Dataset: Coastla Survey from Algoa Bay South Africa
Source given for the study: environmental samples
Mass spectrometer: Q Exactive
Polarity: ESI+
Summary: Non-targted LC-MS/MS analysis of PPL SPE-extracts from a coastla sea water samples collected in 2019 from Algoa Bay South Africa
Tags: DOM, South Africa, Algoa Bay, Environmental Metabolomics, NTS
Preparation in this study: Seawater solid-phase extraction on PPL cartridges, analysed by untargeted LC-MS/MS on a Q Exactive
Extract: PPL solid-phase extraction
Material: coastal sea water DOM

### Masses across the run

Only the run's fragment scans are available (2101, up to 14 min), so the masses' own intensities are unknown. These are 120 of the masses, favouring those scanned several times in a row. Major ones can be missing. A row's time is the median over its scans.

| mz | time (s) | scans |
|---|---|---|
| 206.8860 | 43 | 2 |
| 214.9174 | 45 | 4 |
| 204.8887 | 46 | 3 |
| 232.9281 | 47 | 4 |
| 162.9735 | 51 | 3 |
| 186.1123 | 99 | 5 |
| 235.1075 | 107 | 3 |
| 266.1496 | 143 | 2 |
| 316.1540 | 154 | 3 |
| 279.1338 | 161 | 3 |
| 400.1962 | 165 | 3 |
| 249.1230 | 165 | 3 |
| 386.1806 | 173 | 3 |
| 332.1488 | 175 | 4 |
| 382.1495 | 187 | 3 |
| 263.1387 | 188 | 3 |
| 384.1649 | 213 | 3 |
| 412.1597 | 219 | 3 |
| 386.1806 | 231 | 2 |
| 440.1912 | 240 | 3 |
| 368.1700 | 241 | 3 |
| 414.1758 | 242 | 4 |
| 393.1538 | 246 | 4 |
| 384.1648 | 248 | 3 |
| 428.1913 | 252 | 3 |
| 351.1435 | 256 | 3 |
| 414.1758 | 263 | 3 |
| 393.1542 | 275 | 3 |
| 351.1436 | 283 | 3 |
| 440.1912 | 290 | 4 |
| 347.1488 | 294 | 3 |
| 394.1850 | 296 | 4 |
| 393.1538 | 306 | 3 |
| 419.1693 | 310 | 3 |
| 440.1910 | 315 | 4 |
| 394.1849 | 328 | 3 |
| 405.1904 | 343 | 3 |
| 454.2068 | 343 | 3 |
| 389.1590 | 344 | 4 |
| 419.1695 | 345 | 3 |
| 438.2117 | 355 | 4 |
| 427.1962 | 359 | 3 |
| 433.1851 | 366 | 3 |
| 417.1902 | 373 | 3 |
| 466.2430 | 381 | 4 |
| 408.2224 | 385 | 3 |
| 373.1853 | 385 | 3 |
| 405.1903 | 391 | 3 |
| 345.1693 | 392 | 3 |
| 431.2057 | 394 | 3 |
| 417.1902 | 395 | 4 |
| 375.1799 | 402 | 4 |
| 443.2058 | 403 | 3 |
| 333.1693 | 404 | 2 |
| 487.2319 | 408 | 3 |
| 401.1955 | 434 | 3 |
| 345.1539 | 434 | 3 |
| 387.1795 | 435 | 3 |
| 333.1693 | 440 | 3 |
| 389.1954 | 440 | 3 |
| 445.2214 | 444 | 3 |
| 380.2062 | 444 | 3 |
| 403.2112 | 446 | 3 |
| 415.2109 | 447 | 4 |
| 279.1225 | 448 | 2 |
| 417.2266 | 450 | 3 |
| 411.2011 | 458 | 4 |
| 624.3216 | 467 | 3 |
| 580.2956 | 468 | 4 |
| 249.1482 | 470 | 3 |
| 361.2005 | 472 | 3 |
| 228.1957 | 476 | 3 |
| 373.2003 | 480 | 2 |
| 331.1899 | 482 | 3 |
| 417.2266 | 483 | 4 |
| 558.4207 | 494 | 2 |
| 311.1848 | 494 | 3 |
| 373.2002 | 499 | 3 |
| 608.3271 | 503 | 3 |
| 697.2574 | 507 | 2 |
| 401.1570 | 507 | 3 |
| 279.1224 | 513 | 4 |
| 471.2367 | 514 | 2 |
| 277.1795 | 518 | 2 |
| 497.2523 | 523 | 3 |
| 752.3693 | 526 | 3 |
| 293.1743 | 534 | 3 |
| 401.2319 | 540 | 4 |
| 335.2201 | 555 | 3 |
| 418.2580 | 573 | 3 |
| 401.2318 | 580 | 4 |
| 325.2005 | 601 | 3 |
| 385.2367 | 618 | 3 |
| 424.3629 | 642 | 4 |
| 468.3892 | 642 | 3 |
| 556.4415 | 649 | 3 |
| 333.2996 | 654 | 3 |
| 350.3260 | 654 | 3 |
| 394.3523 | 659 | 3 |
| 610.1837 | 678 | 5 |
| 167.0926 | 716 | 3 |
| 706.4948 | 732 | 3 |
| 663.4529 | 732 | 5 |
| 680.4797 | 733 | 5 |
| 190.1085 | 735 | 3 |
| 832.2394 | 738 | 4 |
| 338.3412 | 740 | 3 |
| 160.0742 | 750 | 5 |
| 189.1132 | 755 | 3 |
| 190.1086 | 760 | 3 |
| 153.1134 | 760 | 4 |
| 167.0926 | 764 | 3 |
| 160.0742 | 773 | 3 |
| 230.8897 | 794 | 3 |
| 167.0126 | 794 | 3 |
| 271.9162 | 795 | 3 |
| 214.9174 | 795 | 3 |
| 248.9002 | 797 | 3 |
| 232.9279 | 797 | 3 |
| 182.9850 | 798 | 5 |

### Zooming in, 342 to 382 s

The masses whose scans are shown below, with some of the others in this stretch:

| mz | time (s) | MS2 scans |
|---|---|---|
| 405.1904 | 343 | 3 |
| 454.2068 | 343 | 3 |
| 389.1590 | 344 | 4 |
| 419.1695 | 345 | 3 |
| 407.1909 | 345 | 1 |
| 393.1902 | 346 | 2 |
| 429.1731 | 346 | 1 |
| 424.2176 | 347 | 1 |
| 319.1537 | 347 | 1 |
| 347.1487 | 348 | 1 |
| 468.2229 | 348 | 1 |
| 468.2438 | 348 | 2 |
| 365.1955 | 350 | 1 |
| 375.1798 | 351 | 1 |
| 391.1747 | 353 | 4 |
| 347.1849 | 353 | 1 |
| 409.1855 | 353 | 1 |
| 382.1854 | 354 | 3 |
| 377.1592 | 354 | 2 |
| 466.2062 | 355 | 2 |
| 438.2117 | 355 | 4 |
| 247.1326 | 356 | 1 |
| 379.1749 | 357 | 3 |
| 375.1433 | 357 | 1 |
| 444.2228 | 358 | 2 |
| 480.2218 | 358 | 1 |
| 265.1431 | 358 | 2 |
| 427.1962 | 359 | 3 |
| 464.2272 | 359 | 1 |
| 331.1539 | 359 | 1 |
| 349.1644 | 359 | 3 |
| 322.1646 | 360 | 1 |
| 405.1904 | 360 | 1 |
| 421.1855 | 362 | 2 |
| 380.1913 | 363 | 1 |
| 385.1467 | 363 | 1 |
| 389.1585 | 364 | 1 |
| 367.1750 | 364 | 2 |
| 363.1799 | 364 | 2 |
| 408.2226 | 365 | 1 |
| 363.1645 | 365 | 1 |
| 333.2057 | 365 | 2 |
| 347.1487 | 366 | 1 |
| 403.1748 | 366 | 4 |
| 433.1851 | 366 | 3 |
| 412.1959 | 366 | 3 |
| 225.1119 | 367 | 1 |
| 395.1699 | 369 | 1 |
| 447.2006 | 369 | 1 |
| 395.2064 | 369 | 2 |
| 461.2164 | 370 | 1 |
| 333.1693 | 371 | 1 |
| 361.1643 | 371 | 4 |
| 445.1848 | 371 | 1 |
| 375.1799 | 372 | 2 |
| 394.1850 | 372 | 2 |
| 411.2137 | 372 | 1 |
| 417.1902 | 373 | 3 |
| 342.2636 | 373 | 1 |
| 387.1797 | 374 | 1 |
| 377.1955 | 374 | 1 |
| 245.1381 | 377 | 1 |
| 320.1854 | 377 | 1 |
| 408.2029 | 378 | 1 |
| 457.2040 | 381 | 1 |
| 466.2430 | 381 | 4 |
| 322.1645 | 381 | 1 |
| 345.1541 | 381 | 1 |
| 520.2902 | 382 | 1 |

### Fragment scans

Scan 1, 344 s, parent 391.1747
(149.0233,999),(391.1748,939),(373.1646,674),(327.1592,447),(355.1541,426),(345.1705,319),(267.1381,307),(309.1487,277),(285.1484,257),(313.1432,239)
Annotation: Ion formula C21H27O7+; adduct and structure open.
Fragment ions: 149.0233 C8H5O3+ | 267.1381 C18H19O2+ | 285.1484 C18H21O3+ | 309.1487 C20H21O3+ | 313.1432 C19H21O4+ | 327.1592 C20H23O4+ | 345.1705 C20H25O5+ | 355.1541 C21H23O5+ | 373.1646 C21H25O6+ | 391.1748 C21H27O7+ (precursor)

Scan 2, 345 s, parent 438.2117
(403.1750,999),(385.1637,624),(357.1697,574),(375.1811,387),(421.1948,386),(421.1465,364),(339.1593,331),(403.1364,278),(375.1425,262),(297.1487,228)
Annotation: C22H32NO8+; most likely C22H28O8 as [M+NH4]+. No structure assigned.
Fragment ions: 297.1487 C19H21O3+ | 339.1593 C21H23O4+ | 357.1697 C21H25O5+ | 375.1811 C21H27O6+ | 403.1750 C22H27O7+

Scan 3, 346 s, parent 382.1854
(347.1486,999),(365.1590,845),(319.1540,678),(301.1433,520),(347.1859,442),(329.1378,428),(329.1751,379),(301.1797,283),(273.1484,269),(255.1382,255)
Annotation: C19H28NO7+; most likely C19H24O7 as [M+NH4]+. No structure assigned.
Fragment ions: 255.1382 C17H19O2+ | 273.1484 C17H21O3+ | 301.1433 C18H21O4+ | 319.1540 C18H23O5+ | 347.1486 C19H23O6+ | 365.1590 C19H25O7+

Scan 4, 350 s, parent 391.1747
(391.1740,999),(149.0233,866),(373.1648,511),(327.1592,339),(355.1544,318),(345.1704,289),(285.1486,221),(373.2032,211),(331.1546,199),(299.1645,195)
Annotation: Ion formula C21H27O7+; adduct and structure open.
Fragment ions: 149.0233 C8H5O3+ | 285.1486 C18H21O3+ | 299.1645 C19H23O3+ | 327.1592 C20H23O4+ | 331.1546 C19H23O5+ | 345.1704 C20H25O5+ | 355.1544 C21H23O5+ | 373.1648 C21H25O6+ | 391.1740 C21H27O7+ (precursor)

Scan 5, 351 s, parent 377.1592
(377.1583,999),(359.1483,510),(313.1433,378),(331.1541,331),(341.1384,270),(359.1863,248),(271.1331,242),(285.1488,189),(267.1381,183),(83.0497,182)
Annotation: Ion formula C20H25O7+; adduct and structure open.
Fragment ions: 83.0497 C5H7O+ | 267.1381 C18H19O2+ | 271.1331 C17H19O3+ | 285.1488 C18H21O3+ | 313.1433 C19H21O4+ | 331.1541 C19H23O5+ | 341.1384 C20H21O5+ | 377.1583 C20H25O7+ (precursor)

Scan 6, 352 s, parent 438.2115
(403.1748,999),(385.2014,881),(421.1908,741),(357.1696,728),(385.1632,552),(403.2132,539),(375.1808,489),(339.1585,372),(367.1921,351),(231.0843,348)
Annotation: C22H32NO8+; most likely C22H28O8 as [M+NH4]+. No structure assigned.
Fragment ions: 357.1696 C21H25O5+ | 375.1808 C21H27O6+ | 403.1748 C22H27O7+

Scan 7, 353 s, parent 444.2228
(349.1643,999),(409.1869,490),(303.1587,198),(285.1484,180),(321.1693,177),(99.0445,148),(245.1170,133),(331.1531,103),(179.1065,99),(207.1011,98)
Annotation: C21H34NO9+; most likely C21H30O9 as [M+NH4]+. No structure assigned.
Fragment ions: 99.0445 C5H7O2+ | 179.1065 C11H15O2+ | 207.1011 C12H15O3+ | 285.1484 C18H21O3+ | 303.1587 C18H23O4+ | 321.1693 C18H25O5+ | 349.1643 C19H25O6+ | 409.1869 C21H29O8+

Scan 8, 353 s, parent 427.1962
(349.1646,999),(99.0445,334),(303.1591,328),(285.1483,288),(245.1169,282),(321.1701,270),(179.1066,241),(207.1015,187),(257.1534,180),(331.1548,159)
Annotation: Comes out with scan 7, and the two masses fit one molecule, C21H30O9, as [M+NH4]+ there and [M+H]+ here. That would make the ion C21H31O9+.
Fragment ions: 99.0445 C5H7O2+ | 179.1066 C11H15O2+ | 207.1015 C12H15O3+ | 245.1169 C15H17O3+ | 257.1534 C17H21O2+ | 285.1483 C18H21O3+ | 303.1591 C18H23O4+ | 321.1701 C18H25O5+ | 331.1548 C19H23O5+ | 349.1646 C19H25O6+

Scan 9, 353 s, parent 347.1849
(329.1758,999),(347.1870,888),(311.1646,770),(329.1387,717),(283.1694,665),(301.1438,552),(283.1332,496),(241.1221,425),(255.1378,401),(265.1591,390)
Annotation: Ion formula C20H27O5+; adduct and structure open.
Fragment ions: 241.1221 C16H17O2+ | 255.1378 C17H19O2+ | 265.1591 C19H21O+ | 283.1332 C18H19O3+ | 283.1694 C19H23O2+ | 301.1438 C18H21O4+ | 311.1646 C20H23O3+ | 329.1758 C20H25O4+ | 347.1870 C20H27O5+ (precursor)

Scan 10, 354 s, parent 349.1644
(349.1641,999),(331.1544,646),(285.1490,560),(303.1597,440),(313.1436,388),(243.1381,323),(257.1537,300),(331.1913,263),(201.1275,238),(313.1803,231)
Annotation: Ion formula C19H25O6+; adduct and structure open.
Fragment ions: 201.1275 C14H17O+ | 243.1381 C16H19O2+ | 257.1537 C17H21O2+ | 285.1490 C18H21O3+ | 303.1597 C18H23O4+ | 313.1436 C19H21O4+ | 331.1544 C19H23O5+ | 349.1641 C19H25O6+ (precursor)

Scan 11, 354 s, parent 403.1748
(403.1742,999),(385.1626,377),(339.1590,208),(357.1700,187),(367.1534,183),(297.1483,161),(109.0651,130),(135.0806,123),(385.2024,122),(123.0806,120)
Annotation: Ion formula C22H27O7+; adduct and structure open.
Fragment ions: 109.0651 C7H9O+ | 123.0806 C8H11O+ | 135.0806 C9H11O+ | 297.1483 C19H21O3+ | 339.1590 C21H23O4+ | 357.1700 C21H25O5+ | 403.1742 C22H27O7+ (precursor)

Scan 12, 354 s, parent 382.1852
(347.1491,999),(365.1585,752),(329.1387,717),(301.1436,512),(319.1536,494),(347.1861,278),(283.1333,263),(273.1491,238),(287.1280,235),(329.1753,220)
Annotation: C19H28NO7+; most likely C19H24O7 as [M+NH4]+. No structure assigned.
Fragment ions: 273.1491 C17H21O3+ | 283.1333 C18H19O3+ | 287.1280 C17H19O4+ | 301.1436 C18H21O4+ | 319.1536 C18H23O5+ | 329.1387 C19H21O5+ | 347.1491 C19H23O6+

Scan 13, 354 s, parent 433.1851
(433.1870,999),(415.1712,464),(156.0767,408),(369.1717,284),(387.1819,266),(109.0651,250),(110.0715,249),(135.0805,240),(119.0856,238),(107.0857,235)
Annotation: C23H29O8+; most likely C23H28O8 as [M+H]+. No structure assigned.
Fragment ions: 107.0857 C8H11+ | 109.0651 C7H9O+ | 119.0856 C9H11+ | 135.0805 C9H11O+ | 387.1819 C22H27O6+ | 433.1870 C23H29O8+ (precursor)

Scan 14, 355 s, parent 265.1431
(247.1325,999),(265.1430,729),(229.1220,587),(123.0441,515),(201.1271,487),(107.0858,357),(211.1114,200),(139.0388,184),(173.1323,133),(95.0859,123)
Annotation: C15H21O4+; most likely C15H20O4 as [M+H]+. No structure assigned.
Fragment ions: 95.0859 C7H11+ | 107.0858 C8H11+ | 123.0441 C7H7O2+ | 139.0388 C7H7O3+ | 173.1323 C13H17+ | 201.1271 C14H17O+ | 211.1114 C15H15O+ | 229.1220 C15H17O2+ | 247.1325 C15H19O3+ | 265.1430 C15H21O4+ (precursor)

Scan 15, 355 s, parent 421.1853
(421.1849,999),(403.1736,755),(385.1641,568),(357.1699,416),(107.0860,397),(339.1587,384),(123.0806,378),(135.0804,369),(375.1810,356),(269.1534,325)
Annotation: C22H29O8+; most likely C22H28O8 as [M+H]+. No structure assigned.
Fragment ions: 107.0860 C8H11+ | 123.0806 C8H11O+ | 135.0804 C9H11O+ | 269.1534 C18H21O2+ | 339.1587 C21H23O4+ | 357.1699 C21H25O5+ | 375.1810 C21H27O6+ | 421.1849 C22H29O8+ (precursor)

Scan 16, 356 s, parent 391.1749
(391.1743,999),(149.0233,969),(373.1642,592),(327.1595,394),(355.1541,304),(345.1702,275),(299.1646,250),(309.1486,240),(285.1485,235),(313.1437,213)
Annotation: Ion formula C21H27O7+; adduct and structure open.
Fragment ions: 149.0233 C8H5O3+ | 285.1485 C18H21O3+ | 299.1646 C19H23O3+ | 309.1486 C20H21O3+ | 313.1437 C19H21O4+ | 327.1595 C20H23O4+ | 345.1702 C20H25O5+ | 355.1541 C21H23O5+ | 373.1642 C21H25O6+ | 391.1743 C21H27O7+ (precursor)

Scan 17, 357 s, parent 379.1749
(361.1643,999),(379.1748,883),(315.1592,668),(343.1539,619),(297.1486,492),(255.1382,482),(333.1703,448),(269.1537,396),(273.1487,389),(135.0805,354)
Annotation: Ion formula C20H27O7+; adduct and structure open.
Fragment ions: 135.0805 C9H11O+ | 255.1382 C17H19O2+ | 269.1537 C18H21O2+ | 273.1487 C17H21O3+ | 297.1486 C19H21O3+ | 315.1592 C19H23O4+ | 333.1703 C19H25O5+ | 343.1539 C20H23O5+ | 361.1643 C20H25O6+ | 379.1748 C20H27O7+ (precursor)

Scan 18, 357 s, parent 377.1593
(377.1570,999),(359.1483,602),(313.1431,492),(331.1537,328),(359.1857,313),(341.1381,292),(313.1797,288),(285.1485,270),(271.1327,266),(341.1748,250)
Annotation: Neutral losses: 2 H2O to 341.1381, CH2O2 to 331.1537, CH2O2 + H2O to 313.1431.

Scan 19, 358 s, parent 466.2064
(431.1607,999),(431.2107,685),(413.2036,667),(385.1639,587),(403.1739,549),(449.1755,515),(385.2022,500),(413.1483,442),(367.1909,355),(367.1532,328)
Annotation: C23H32NO9+; most likely C23H28O9 as [M+NH4]+. No structure assigned.

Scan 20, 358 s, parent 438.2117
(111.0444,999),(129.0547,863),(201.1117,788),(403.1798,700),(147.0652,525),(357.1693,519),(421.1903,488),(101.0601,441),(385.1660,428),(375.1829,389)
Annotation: C22H32NO8+; most likely C22H28O8 as [M+NH4]+. No structure assigned.
Ranked candidates for C22H28O8 [M+NH4]+: Castaneiolide, CCCCCC1CC2=C(C(=O)OC2=O)C(O)C(O)(CCCC)CC2=C1C(=O)OC2=O 42% | CC1CC12C(=O)C1=C(C(=O)C2O)C2(C)CCCC(C)(CC(=O)O)C2C(O)C1OC=O 15% | CCCCCC1CC2=C(C(=O)OC2=O)C(O)C(O)C(CCCC)C2=C1C(=O)OC2=O 13% | other 30%
Fragment ions: 101.0601 C5H9O2+ | 111.0444 C6H7O2+ | 129.0547 C6H9O3+ | 147.0652 C6H11O4+ | 201.1117 C10H17O4+ | 357.1693 C21H25O5+ | 385.1660 C22H25O6+

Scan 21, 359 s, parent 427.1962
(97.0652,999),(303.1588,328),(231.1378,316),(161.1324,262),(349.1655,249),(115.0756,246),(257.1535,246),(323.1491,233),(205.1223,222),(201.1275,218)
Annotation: Elutes with scan 7, and the two masses fit one molecule, C21H30O9, as [M+NH4]+ there and [M+H]+ here. That would make the ion C21H31O9+.
Fragment ions: 97.0652 C6H9O+ | 115.0756 C6H11O2+ | 161.1324 C12H17+ | 201.1275 C14H17O+ | 205.1223 C13H17O2+ | 231.1378 C15H19O2+ | 257.1535 C17H21O2+ | 303.1588 C18H23O4+ | 323.1491 C17H23O6+ | 349.1655 C19H25O6+

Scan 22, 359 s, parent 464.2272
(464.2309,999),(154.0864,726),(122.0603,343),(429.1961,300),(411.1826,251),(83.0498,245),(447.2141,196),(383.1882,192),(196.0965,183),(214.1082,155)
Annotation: Ion formula probably C24H34NO8+.
Fragment ions: 83.0498 C5H7O+ | 122.0603 C7H8NO+ | 154.0864 C8H12NO2+ | 196.0965 C10H14NO3+ | 214.1082 C10H16NO4+ | 464.2309 C24H34NO8+ (precursor)

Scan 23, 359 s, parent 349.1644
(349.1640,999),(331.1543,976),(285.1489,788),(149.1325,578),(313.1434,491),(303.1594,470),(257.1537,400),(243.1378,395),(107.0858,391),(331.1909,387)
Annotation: Ion formula C19H25O6+; adduct and structure open.
Fragment ions: 107.0858 C8H11+ | 149.1325 C11H17+ | 243.1378 C16H19O2+ | 257.1537 C17H21O2+ | 285.1489 C18H21O3+ | 303.1594 C18H23O4+ | 313.1434 C19H21O4+ | 331.1543 C19H23O5+ | 349.1640 C19H25O6+ (precursor)

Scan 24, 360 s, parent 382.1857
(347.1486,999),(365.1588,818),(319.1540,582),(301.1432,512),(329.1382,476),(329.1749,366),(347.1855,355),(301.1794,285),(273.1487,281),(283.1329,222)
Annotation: C19H28NO7+; most likely C19H24O7 as [M+NH4]+. No structure assigned.
Fragment ions: 273.1487 C17H21O3+ | 283.1329 C18H19O3+ | 301.1432 C18H21O4+ | 319.1540 C18H23O5+ | 329.1382 C19H21O5+ | 347.1486 C19H23O6+

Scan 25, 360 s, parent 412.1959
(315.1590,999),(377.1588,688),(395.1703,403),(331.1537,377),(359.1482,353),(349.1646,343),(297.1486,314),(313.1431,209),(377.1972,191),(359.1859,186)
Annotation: C20H30NO8+; most likely C20H26O8 as [M+NH4]+. No structure assigned.
Fragment ions: 297.1486 C19H21O3+ | 313.1431 C19H21O4+ | 315.1590 C19H23O4+ | 331.1537 C19H23O5+ | 349.1646 C19H25O6+ | 395.1703 C20H27O8+

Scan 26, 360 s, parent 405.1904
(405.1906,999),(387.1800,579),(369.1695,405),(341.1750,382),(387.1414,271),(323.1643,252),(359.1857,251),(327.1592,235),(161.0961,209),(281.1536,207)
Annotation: C22H29O7+; most likely C22H28O7 as [M+H]+. No structure assigned.
Fragment ions: 161.0961 C11H13O+ | 281.1536 C19H21O2+ | 323.1643 C21H23O3+ | 327.1592 C20H23O4+ | 341.1750 C21H25O4+ | 359.1857 C21H27O5+ | 369.1695 C22H25O5+ | 387.1800 C22H27O6+ | 405.1906 C22H29O7+ (precursor)

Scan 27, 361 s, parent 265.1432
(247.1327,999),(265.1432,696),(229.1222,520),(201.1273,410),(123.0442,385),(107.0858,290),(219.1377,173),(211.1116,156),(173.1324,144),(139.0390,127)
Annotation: Ion formula C15H21O4+; adduct and structure open.
Fragment ions: 107.0858 C8H11+ | 123.0442 C7H7O2+ | 139.0390 C7H7O3+ | 173.1324 C13H17+ | 201.1273 C14H17O+ | 211.1116 C15H15O+ | 219.1377 C14H19O2+ | 229.1222 C15H17O2+ | 247.1327 C15H19O3+ | 265.1432 C15H21O4+ (precursor)

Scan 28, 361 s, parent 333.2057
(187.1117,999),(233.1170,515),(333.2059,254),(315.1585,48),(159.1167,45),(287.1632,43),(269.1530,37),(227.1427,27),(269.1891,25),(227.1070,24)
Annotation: Ion formula C20H29O4+; adduct and structure open.
Fragment ions: 159.1167 C12H15+ | 187.1117 C13H15O+ | 233.1170 C14H17O3+ | 333.2059 C20H29O4+ (precursor)

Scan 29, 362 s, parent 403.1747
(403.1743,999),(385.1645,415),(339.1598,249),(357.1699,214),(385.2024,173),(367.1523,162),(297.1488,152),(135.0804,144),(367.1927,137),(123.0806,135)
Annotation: Ion formula C22H27O7+; adduct and structure open. A better scan would help confirm this.
Fragment ions: 123.0806 C8H11O+ | 135.0804 C9H11O+ | 297.1488 C19H21O3+ | 339.1598 C21H23O4+ | 357.1699 C21H25O5+ | 385.1645 C22H25O6+ | 403.1743 C22H27O7+ (precursor)

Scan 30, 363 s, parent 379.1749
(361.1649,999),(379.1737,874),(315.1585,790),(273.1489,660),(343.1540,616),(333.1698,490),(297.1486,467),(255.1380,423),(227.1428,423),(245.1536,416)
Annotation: C20H27O7+; most likely C20H26O7 as [M+H]+. No structure assigned.
Fragment ions: 227.1428 C16H19O+ | 245.1536 C16H21O2+ | 255.1380 C17H19O2+ | 273.1489 C17H21O3+ | 297.1486 C19H21O3+ | 333.1698 C19H25O5+ | 343.1540 C20H23O5+ | 361.1649 C20H25O6+ | 379.1737 C20H27O7+ (precursor)

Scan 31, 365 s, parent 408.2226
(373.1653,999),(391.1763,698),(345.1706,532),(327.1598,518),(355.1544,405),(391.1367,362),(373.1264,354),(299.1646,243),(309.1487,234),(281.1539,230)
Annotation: Ion formula C18H34NO9+; adduct and structure open. A better scan would help confirm this. Some main peaks are unassigned, so the spectrum may be mixed.

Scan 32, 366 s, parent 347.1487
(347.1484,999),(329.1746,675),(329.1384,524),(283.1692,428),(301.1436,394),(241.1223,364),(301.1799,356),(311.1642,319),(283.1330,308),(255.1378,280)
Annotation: C19H23O6+; most likely C19H22O6 as [M+H]+. No structure assigned.
Ranked candidates for C19H22O6 [M+H]+: Gibberellic acid, C=C1CC23CC1(O)CCC2C12C=CC(O)C(C)(C(=O)O1)C2C3C(=O)O 8% | Ponalactone A, CC(C)C1OC(=O)C=C2C1=CC1OC(=O)C3(C)C(O)C4OC4C2(C)C13 6% | other 86%
Fragment ions: 241.1223 C16H17O2+ | 255.1378 C17H19O2+ | 283.1330 C18H19O3+ | 301.1436 C18H21O4+ | 329.1384 C19H21O5+ | 347.1484 C19H23O6+ (precursor)

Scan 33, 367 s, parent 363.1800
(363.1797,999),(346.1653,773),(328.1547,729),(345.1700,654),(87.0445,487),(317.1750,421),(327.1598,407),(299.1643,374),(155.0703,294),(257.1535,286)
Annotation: C20H27O6+; most likely C20H26O6 as [M+H]+. No structure assigned.
Fragment ions: 87.0445 C4H7O2+ | 155.0703 C8H11O3+ | 257.1535 C17H21O2+ | 299.1643 C19H23O3+ | 317.1750 C19H25O4+ | 327.1598 C20H23O4+ | 345.1700 C20H25O5+ | 363.1797 C20H27O6+ (precursor)

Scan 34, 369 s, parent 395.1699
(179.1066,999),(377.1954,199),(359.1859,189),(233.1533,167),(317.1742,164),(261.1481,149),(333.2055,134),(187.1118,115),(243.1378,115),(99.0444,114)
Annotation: Ion formula probably C20H27O8+.
Fragment ions: 99.0444 C5H7O2+ | 179.1066 C11H15O2+ | 187.1118 C13H15O+ | 233.1533 C15H21O2+ | 243.1378 C16H19O2+ | 261.1481 C16H21O3+

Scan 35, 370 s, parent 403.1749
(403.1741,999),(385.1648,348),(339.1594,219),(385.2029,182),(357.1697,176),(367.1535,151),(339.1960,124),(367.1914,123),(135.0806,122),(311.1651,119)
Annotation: C22H27O7+; most likely C22H26O7 as [M+H]+. No structure assigned. A better scan would help confirm this.
Fragment ions: 135.0806 C9H11O+ | 311.1651 C20H23O3+ | 339.1594 C21H23O4+ | 357.1697 C21H25O5+ | 385.1648 C22H25O6+ | 403.1741 C22H27O7+ (precursor)

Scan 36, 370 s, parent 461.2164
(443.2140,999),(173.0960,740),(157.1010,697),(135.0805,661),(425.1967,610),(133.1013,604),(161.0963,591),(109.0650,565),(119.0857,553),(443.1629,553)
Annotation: Ion formula probably C25H33O8+.
Fragment ions: 109.0650 C7H9O+ | 119.0857 C9H11+ | 133.1013 C10H13+ | 135.0805 C9H11O+ | 157.1010 C12H13+ | 161.0963 C11H13O+ | 173.0960 C12H13O+ | 425.1967 C25H29O6+

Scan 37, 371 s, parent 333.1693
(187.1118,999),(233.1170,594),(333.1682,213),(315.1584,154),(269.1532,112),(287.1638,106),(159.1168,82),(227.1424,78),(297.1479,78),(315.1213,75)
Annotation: Ion formula C19H25O5+; adduct and structure open.
Fragment ions: 159.1168 C12H15+ | 187.1118 C13H15O+ | 233.1170 C14H17O3+ | 269.1532 C18H21O2+ | 287.1638 C18H23O3+ | 333.1682 C19H25O5+ (precursor)

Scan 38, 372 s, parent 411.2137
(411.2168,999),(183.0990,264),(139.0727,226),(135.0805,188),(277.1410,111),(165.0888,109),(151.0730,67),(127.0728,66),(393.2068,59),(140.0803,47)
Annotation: C21H27N6O3+; most likely C21H26N6O3 as [M+H]+. No structure assigned. Likely class: Benzene and substituted derivatives.
Ranked candidates for C21H26N6O3 [M+H]+: CC(C)(c1ccc(O)cc1)c1ccc(OCC(O)CNc2nc(N)nc(N)n2)cc1 (in silico) 21% | other 79%
Fragment ions: 135.0805 C9H11O+ | 165.0888 C6H9N6+ | 183.0990 C6H11N6O+ | 277.1410 C12H17N6O2+ | 411.2168 C21H27N6O3+ (precursor)

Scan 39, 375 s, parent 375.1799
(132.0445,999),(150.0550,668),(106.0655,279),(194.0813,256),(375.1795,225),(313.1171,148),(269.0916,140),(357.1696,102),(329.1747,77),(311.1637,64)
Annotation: Ion formula C21H27O6+; adduct and structure open. A better scan would help confirm this. Some main peaks are unassigned, so the spectrum may be mixed.

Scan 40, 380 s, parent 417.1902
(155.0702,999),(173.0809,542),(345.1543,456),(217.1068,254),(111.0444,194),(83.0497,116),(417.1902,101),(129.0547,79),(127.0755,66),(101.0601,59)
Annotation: Ion formula C23H29O7+; adduct and structure open.
Fragment ions: 83.0497 C5H7O+ | 101.0601 C5H9O2+ | 111.0444 C6H7O2+ | 127.0755 C7H11O2+ | 129.0547 C6H9O3+ | 155.0702 C8H11O3+ | 173.0809 C8H13O4+ | 217.1068 C10H17O5+ | 417.1902 C23H29O7+ (precursor)

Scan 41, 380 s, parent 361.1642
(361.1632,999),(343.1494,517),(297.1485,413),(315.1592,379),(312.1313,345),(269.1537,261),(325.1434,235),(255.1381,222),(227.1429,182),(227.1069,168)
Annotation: C20H25O6+; most likely C20H24O6 as [M+H]+. No structure assigned.
Fragment ions: 227.1069 C15H15O2+ | 227.1429 C16H19O+ | 255.1381 C17H19O2+ | 269.1537 C18H21O2+ | 297.1485 C19H21O3+ | 315.1592 C19H23O4+ | 325.1434 C20H21O4+ | 361.1632 C20H25O6+ (precursor)

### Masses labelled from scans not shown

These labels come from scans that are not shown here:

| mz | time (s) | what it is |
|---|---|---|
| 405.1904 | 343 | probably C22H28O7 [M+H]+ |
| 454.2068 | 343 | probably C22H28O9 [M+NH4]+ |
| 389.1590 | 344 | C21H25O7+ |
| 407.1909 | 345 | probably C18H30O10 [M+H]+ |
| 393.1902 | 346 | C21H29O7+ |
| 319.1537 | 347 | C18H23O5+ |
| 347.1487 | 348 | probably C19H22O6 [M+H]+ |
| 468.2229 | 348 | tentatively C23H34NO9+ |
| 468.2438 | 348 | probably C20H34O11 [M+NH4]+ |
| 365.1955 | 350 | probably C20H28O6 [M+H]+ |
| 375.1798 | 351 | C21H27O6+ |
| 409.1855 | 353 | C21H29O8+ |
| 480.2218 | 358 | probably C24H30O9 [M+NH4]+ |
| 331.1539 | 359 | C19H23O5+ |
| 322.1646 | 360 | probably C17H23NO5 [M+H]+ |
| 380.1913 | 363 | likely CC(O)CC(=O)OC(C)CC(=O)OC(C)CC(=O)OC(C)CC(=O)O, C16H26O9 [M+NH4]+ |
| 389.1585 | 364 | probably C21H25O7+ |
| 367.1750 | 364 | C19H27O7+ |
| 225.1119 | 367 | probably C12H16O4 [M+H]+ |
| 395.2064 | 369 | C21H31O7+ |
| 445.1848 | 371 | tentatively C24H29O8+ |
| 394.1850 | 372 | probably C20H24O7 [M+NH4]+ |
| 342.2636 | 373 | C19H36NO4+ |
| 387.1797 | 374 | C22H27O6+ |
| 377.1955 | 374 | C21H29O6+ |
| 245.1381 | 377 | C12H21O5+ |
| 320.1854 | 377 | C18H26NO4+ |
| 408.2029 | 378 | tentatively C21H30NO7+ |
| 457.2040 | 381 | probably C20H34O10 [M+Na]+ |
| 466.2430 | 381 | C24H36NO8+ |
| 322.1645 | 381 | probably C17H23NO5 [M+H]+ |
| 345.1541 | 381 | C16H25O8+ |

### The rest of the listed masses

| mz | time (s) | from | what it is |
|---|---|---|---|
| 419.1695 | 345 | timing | probably [M+H-H2O]+ of the molecule that gives 454.2068 (C22H28O9) |
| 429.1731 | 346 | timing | probably [M+Na]+ of the molecule that gives 407.1909 (C18H30O10) |
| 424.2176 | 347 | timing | probably [M+NH4]+ of the molecule that gives 407.1909 (C18H30O10) |
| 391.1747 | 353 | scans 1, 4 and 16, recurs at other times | C21H27O7+ (perhaps background, or a peak's tail) |
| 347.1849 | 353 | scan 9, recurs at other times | C20H27O5+ (perhaps background, or a peak's tail) |
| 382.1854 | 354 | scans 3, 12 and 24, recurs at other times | probably C19H24O7 [M+NH4]+ (perhaps background, or a peak's tail) |
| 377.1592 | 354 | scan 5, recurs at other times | C20H25O7+ (perhaps background, or a peak's tail) |
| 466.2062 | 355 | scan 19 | probably C23H28O9 [M+NH4]+ |
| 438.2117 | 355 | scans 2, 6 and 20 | probably C22H28O8 [M+NH4]+ |
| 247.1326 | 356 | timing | probably [M+H-H2O]+ of the molecule that gives 265.1431 (C15H20O4) |
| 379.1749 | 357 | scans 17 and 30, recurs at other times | probably C20H26O7 [M+H]+ (perhaps background, or a peak's tail) |
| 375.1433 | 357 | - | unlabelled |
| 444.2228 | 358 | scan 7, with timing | probably [M+NH4]+ of the molecule that gives 427.1962 (C21H30O9) |
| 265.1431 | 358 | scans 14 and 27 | probably C15H20O4 [M+H]+ |
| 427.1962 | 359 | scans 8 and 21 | probably C21H30O9 [M+H]+ |
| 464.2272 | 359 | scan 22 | tentatively C24H34NO8+ |
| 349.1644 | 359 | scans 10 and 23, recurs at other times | C19H25O6+ (perhaps background, or a peak's tail) |
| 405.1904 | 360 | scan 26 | probably C22H28O7 [M+H]+ |
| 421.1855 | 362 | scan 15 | probably C22H28O8 [M+H]+ |
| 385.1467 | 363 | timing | probably [M+Na]+ of the molecule that gives 380.1913 (C16H26O9) |
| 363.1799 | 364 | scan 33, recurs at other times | probably C20H26O6 [M+H]+ (perhaps background, or a peak's tail) |
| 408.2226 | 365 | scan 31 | probably C18H34NO9+ (the spectrum may be mixed) |
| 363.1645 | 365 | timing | probably [M+H]+ of the molecule that gives 380.1913 (C16H26O9) |
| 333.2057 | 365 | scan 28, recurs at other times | C20H29O4+ (perhaps background, or a peak's tail) |
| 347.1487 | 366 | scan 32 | probably C19H22O6 [M+H]+ |
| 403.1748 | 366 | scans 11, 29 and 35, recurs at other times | probably C22H26O7 [M+H]+ (perhaps background, or a peak's tail) |
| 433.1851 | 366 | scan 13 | probably C23H28O8 [M+H]+ |
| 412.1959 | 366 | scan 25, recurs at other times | probably C20H26O8 [M+NH4]+ (perhaps background, or a peak's tail) |
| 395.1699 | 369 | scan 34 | tentatively C20H27O8+ |
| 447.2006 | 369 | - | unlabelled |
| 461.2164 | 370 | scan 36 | tentatively C25H33O8+ |
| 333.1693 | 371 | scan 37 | C19H25O5+ |
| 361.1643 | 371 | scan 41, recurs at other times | probably C20H24O6 [M+H]+ (perhaps background, or a peak's tail) |
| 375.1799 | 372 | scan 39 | probably C21H27O6+ (the spectrum may be mixed) |
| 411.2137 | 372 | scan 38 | probably C21H26N6O3 [M+H]+ |
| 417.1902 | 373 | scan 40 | C23H29O7+ |
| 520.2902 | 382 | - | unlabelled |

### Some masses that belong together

- At 343 s, 2 masses probably come from one molecule, C22H28O9: 454.2068 [M+NH4]+ and 419.1695 [M+H-H2O]+.
- At 345 s, 3 masses probably come from one molecule, C18H30O10: 407.1909 [M+H]+, 429.1731 [M+Na]+ and 424.2176 [M+NH4]+.
- At 358 s, 2 masses probably come from one molecule, C15H20O4: 265.1431 [M+H]+ and 247.1326 [M+H-H2O]+.
- At 359 s, 2 masses probably come from one molecule, C21H30O9: 427.1962 [M+H]+ and 444.2228 [M+NH4]+.
- At 363 s, 3 masses probably come from one molecule, likely CC(O)CC(=O)OC(C)CC(=O)OC(C)CC(=O)OC(C)CC(=O)O (C16H26O9): 380.1913 [M+NH4]+, 363.1645 [M+H]+ and 385.1467 [M+Na]+.